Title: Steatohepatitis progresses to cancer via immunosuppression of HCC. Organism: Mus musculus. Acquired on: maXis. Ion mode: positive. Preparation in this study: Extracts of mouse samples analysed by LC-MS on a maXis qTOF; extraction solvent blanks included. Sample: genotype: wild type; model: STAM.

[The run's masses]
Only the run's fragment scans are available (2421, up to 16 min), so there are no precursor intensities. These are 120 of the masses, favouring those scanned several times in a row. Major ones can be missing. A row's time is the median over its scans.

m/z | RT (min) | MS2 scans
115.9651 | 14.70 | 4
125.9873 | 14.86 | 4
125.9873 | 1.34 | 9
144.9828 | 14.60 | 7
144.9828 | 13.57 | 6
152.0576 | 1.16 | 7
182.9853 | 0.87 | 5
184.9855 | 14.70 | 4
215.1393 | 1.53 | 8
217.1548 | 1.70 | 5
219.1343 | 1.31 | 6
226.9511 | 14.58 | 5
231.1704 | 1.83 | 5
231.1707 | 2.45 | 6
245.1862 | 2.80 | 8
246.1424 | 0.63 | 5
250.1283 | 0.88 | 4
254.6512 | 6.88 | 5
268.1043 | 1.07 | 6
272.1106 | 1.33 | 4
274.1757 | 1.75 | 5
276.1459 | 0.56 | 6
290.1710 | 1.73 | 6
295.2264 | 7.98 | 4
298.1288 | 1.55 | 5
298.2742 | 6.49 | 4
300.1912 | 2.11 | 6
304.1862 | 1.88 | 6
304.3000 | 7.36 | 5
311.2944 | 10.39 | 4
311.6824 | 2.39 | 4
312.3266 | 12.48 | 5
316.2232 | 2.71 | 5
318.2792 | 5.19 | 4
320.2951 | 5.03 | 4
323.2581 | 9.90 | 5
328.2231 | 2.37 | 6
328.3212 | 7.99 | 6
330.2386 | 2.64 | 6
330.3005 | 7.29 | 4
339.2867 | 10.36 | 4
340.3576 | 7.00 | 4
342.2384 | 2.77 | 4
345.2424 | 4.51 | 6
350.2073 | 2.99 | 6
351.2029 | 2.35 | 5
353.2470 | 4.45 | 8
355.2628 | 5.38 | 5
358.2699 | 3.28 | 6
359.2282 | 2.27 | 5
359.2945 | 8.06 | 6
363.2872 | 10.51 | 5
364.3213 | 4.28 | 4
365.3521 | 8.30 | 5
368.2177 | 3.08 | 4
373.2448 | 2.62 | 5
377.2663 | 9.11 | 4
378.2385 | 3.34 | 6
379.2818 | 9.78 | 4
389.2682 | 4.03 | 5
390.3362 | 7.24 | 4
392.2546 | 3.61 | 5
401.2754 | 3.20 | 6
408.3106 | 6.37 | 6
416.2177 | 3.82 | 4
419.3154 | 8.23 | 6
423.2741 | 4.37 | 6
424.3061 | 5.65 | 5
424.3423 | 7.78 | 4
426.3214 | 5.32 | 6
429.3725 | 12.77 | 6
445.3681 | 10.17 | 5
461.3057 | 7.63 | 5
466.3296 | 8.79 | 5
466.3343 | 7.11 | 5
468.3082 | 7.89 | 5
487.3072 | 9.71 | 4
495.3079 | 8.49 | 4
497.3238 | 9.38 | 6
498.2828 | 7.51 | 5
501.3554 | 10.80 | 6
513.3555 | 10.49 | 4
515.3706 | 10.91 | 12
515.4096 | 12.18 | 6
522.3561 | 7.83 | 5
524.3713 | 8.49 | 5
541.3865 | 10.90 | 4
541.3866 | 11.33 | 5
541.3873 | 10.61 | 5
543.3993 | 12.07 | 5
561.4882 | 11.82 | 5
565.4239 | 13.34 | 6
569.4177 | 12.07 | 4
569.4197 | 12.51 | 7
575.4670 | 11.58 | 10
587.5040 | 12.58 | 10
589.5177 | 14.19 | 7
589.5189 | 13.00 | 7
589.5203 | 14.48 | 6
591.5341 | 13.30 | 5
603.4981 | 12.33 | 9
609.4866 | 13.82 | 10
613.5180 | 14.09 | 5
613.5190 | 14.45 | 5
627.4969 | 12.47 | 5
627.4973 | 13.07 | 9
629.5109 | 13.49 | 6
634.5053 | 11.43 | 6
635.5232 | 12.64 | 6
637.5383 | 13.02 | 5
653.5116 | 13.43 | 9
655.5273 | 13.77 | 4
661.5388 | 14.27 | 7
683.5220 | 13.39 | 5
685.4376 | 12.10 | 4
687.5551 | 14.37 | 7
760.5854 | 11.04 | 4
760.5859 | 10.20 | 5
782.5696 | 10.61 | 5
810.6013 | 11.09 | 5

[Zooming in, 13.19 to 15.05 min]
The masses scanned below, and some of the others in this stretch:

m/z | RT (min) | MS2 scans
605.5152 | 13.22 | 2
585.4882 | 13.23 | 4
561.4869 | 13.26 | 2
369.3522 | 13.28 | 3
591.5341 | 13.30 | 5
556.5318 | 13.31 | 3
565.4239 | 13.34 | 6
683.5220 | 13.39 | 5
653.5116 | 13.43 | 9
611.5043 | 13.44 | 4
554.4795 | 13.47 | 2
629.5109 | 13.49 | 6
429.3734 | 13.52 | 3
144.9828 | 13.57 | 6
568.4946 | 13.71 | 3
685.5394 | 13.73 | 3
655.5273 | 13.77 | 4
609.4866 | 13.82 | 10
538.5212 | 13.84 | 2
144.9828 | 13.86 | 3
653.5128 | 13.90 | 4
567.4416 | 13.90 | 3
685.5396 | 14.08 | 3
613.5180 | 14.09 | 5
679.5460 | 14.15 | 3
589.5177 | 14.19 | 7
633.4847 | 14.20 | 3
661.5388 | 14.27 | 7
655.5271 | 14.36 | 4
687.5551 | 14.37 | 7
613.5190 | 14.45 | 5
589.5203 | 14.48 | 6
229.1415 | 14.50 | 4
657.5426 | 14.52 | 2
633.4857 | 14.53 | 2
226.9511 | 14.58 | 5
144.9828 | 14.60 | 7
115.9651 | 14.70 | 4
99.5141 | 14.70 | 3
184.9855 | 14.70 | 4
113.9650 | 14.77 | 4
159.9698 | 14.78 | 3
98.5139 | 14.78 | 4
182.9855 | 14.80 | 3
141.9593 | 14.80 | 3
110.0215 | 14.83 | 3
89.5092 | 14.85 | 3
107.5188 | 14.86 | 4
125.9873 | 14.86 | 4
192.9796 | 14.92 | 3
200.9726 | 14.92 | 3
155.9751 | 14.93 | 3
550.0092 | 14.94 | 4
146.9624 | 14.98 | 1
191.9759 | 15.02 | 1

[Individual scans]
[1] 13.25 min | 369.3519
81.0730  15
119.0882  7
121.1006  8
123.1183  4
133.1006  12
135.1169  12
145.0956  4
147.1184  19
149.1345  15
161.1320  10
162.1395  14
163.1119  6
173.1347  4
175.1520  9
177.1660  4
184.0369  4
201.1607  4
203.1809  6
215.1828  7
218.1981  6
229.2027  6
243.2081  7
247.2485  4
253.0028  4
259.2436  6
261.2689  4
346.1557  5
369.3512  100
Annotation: The ion is C27H45+.

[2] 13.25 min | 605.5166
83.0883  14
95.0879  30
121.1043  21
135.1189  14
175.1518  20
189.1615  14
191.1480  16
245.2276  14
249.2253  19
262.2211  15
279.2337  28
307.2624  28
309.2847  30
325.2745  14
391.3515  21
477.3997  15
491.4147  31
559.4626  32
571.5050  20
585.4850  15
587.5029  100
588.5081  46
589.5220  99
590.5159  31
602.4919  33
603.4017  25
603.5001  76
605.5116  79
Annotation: Formula candidates: C38H69O5+, score 0.57. The first would be C38H68O5 as [M+H]+. Under C38H69O5+: assigned ions: 587.5029 C38H67O4+, 325.2745 C20H37O3+, 279.2337 C18H31O2+, 245.2276 C18H29+. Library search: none.

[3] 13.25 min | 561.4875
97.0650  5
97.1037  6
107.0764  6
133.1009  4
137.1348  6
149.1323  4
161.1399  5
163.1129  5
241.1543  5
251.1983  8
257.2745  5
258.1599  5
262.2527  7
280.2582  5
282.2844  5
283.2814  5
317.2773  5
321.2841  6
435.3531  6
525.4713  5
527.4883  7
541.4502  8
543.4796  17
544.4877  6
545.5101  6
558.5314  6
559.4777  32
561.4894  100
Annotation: Tentative composition C36H65O4+. A better scan would help confirm this.

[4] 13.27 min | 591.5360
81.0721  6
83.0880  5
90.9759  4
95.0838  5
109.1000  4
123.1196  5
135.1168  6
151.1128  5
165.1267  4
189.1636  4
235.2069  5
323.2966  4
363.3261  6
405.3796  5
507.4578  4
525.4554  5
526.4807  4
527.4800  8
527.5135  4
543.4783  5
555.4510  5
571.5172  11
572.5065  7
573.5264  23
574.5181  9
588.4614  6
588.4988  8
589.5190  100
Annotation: Tentative composition C38H71O4+.

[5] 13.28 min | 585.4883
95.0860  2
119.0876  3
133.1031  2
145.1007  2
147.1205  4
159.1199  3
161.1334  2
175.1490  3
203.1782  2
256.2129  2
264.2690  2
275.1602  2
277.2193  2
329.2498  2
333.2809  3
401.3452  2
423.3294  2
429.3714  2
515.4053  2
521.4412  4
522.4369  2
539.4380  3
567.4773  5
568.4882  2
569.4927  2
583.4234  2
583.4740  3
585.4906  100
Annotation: Tentative composition C38H65O4+.

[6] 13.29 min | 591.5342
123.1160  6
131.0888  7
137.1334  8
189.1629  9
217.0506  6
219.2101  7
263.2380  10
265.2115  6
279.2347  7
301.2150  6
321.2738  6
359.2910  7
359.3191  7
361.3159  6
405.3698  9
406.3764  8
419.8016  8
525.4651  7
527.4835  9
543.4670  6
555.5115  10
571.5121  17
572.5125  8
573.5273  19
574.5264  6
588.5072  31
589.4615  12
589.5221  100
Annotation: The ion is C38H71O4+.

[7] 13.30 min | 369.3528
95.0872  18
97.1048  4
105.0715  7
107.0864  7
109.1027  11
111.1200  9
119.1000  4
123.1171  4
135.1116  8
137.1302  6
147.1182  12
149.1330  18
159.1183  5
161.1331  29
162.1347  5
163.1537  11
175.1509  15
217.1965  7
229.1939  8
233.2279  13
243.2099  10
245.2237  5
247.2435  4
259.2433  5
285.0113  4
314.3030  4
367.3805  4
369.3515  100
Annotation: Tentative composition C27H45+.

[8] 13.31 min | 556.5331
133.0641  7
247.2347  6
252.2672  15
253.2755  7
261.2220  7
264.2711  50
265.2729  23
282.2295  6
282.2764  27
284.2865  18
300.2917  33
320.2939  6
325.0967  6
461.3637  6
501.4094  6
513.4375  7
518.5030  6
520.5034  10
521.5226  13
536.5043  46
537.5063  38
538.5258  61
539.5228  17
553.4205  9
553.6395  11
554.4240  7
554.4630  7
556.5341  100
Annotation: Tentative composition C34H70NO4+. A better scan would help confirm this.

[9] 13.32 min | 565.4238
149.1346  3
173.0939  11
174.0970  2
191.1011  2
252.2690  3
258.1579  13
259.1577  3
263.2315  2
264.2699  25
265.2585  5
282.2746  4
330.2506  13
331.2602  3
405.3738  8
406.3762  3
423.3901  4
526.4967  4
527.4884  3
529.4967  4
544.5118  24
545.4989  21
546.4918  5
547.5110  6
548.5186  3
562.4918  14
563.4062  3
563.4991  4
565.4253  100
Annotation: Formula: undetermined. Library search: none.

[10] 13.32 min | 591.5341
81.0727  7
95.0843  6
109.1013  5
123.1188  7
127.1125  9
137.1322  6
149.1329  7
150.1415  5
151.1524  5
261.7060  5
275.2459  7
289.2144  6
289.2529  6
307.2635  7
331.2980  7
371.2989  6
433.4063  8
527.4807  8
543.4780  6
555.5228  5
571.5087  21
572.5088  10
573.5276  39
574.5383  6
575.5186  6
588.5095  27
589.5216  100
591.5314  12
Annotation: The ion is C38H71O4+.

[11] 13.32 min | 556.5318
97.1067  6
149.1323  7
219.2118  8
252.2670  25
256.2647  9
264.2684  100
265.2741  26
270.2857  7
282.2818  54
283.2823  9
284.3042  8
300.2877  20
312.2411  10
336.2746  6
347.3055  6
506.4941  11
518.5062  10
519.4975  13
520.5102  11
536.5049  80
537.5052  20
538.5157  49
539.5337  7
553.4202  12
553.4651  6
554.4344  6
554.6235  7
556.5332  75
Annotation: The ion is C34H70NO4+. A better scan would help confirm this.

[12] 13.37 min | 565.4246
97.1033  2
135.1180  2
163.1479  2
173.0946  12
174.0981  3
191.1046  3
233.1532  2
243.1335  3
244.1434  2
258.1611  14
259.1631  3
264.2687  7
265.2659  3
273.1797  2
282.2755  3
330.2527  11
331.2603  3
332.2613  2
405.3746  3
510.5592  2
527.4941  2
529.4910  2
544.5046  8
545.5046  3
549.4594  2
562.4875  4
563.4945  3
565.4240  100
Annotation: Low-mass fragments fit 163.1479 C12H19+, 135.1180 C10H15+. Formula: undetermined. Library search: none.

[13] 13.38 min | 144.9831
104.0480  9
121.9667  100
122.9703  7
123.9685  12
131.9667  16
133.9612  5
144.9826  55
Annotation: Likely inorganic or metal-containing ion.

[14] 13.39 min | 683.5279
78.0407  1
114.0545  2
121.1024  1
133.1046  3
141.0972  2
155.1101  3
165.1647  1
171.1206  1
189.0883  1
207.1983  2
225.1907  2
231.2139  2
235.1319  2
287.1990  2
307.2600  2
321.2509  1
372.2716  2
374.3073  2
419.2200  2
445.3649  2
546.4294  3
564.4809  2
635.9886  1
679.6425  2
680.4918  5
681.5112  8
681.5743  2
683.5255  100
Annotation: Low-mass fragments fit 165.1647 C12H21+, 121.1024 C9H13+, 114.0545 C5H8NO2+. Formula: undetermined. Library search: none.

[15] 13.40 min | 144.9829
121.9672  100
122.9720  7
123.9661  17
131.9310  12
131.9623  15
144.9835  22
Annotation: The ion is C5H2N2NaS+. A better scan would help confirm this. Some main peaks are unassigned, so the spectrum may be mixed.

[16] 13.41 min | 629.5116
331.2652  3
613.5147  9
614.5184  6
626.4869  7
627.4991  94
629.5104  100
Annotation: Formula candidates: C35H69N2O7+, score 0.08. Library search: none.

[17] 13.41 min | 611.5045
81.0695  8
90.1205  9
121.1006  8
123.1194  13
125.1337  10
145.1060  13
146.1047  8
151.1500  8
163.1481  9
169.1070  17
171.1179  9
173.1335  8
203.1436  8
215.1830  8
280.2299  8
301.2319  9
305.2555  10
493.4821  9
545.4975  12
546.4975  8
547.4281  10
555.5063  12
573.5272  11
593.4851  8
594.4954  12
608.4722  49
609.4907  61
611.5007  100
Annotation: Low-mass fragments fit 173.1335 C13H17+, 171.1179 C13H15+, 163.1481 C12H19+, 125.1337 C9H17+, 81.0695 C6H9+. Formula: undetermined. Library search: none.

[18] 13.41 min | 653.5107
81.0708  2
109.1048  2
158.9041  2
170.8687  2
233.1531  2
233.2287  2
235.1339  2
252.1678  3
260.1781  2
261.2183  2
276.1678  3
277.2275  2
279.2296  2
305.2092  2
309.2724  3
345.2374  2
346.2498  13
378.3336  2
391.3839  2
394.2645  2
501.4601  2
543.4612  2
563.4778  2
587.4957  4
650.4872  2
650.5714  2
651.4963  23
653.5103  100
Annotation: Low-mass fragments fit 81.0708 C6H9+. Formula: undetermined. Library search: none.

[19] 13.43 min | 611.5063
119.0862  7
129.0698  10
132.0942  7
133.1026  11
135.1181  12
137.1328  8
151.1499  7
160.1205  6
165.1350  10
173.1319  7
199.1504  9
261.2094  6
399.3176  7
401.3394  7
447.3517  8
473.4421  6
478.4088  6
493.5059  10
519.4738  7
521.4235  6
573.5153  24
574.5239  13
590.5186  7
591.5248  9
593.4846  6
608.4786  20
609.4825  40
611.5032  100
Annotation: Tentative composition C40H67O4+. A better scan would help confirm this.

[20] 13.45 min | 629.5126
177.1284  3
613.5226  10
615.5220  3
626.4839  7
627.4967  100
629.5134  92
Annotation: Tentative composition C40H69O5+. A better scan would help confirm this.

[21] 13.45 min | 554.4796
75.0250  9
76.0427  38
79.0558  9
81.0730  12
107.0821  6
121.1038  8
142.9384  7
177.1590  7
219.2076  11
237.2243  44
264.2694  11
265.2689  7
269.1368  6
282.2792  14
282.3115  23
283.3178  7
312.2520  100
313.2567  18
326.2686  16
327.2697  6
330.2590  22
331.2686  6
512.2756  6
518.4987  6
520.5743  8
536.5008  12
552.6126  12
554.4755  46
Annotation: Tentative composition C33H64NO5+. A better scan would help confirm this.

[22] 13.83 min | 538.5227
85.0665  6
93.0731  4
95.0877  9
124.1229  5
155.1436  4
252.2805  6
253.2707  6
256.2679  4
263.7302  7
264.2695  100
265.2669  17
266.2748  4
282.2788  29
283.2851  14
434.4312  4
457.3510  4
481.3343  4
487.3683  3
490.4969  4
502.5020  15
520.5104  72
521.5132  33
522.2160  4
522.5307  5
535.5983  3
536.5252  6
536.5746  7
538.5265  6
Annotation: Probably Cer 34:1;O2, C34H67NO3, as [M+H]+. A better scan would help confirm this.
Peak formulas, by exact mass: m/z 538.5265 precursor | m/z 520.5104 C34H66NO2+ (loss of H2O) | m/z 502.5020 C34H64NO+ (loss of 2 H2O) | m/z 282.2788 C18H36NO+ | m/z 264.2695 C18H34N+

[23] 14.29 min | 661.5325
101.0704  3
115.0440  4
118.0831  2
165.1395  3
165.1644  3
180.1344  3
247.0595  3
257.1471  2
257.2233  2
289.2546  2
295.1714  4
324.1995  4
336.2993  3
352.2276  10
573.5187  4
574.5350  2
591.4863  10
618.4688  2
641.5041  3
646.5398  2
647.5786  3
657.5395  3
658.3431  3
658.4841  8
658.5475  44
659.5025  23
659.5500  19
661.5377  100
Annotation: Low-mass fragments fit 165.1644 C12H21+, 165.1395 C10H17N2+. Formula: undetermined. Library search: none.

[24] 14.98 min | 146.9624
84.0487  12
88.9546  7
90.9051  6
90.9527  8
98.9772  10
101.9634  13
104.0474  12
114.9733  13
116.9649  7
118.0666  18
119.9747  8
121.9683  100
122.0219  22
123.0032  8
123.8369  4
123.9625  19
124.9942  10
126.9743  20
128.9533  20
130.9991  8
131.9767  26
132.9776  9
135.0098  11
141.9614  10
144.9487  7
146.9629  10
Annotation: Likely inorganic or metal-containing ion.

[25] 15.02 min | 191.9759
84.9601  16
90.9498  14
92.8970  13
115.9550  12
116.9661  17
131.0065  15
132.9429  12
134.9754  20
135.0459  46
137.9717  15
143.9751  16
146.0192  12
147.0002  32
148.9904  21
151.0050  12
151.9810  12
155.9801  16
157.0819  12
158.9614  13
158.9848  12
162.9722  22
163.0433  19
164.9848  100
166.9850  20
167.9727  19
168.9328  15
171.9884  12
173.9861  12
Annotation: Likely inorganic or metal-containing ion.

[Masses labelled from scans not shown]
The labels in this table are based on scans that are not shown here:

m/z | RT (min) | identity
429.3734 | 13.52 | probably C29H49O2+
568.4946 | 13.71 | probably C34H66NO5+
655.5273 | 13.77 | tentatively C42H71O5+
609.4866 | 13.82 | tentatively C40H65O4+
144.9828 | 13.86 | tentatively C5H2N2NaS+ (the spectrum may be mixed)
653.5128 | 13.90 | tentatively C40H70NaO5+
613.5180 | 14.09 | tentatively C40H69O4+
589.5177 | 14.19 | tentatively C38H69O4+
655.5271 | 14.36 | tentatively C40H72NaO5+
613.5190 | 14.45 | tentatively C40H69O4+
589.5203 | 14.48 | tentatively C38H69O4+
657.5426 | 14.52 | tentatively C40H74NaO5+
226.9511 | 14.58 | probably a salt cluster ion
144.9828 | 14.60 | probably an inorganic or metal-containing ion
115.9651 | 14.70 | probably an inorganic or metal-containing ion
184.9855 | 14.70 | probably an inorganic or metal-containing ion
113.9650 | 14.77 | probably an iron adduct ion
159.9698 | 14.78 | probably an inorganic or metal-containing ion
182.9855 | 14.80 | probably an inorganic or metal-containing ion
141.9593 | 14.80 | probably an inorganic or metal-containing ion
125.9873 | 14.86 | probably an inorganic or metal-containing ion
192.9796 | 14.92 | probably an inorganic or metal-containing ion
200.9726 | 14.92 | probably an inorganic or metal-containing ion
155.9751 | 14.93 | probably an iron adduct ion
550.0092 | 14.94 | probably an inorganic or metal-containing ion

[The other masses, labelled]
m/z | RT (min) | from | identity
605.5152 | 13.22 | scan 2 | no label
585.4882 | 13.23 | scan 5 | tentatively C38H65O4+
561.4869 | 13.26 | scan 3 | tentatively C36H65O4+
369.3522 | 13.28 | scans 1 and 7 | probably C27H45+
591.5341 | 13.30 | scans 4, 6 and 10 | tentatively C38H71O4+
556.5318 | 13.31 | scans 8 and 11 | tentatively C34H70NO4+
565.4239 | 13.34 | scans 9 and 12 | no label
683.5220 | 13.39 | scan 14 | no label
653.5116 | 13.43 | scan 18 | no label
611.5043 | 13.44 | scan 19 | tentatively C40H67O4+
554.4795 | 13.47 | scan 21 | tentatively C33H64NO5+
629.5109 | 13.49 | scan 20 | tentatively C40H69O5+
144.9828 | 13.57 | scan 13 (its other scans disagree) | probably an inorganic or metal-containing ion
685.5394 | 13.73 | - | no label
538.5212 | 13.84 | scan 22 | likely Cer 34:1;O2, C34H67NO3 [M+H]+
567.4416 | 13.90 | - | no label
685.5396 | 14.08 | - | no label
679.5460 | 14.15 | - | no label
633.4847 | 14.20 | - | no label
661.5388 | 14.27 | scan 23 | no label
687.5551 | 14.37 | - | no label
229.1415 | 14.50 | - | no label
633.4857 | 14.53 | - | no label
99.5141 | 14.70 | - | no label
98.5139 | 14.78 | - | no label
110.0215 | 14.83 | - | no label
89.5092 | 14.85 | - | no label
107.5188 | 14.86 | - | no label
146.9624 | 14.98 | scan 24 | probably an inorganic or metal-containing ion
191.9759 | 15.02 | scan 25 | probably an inorganic or metal-containing ion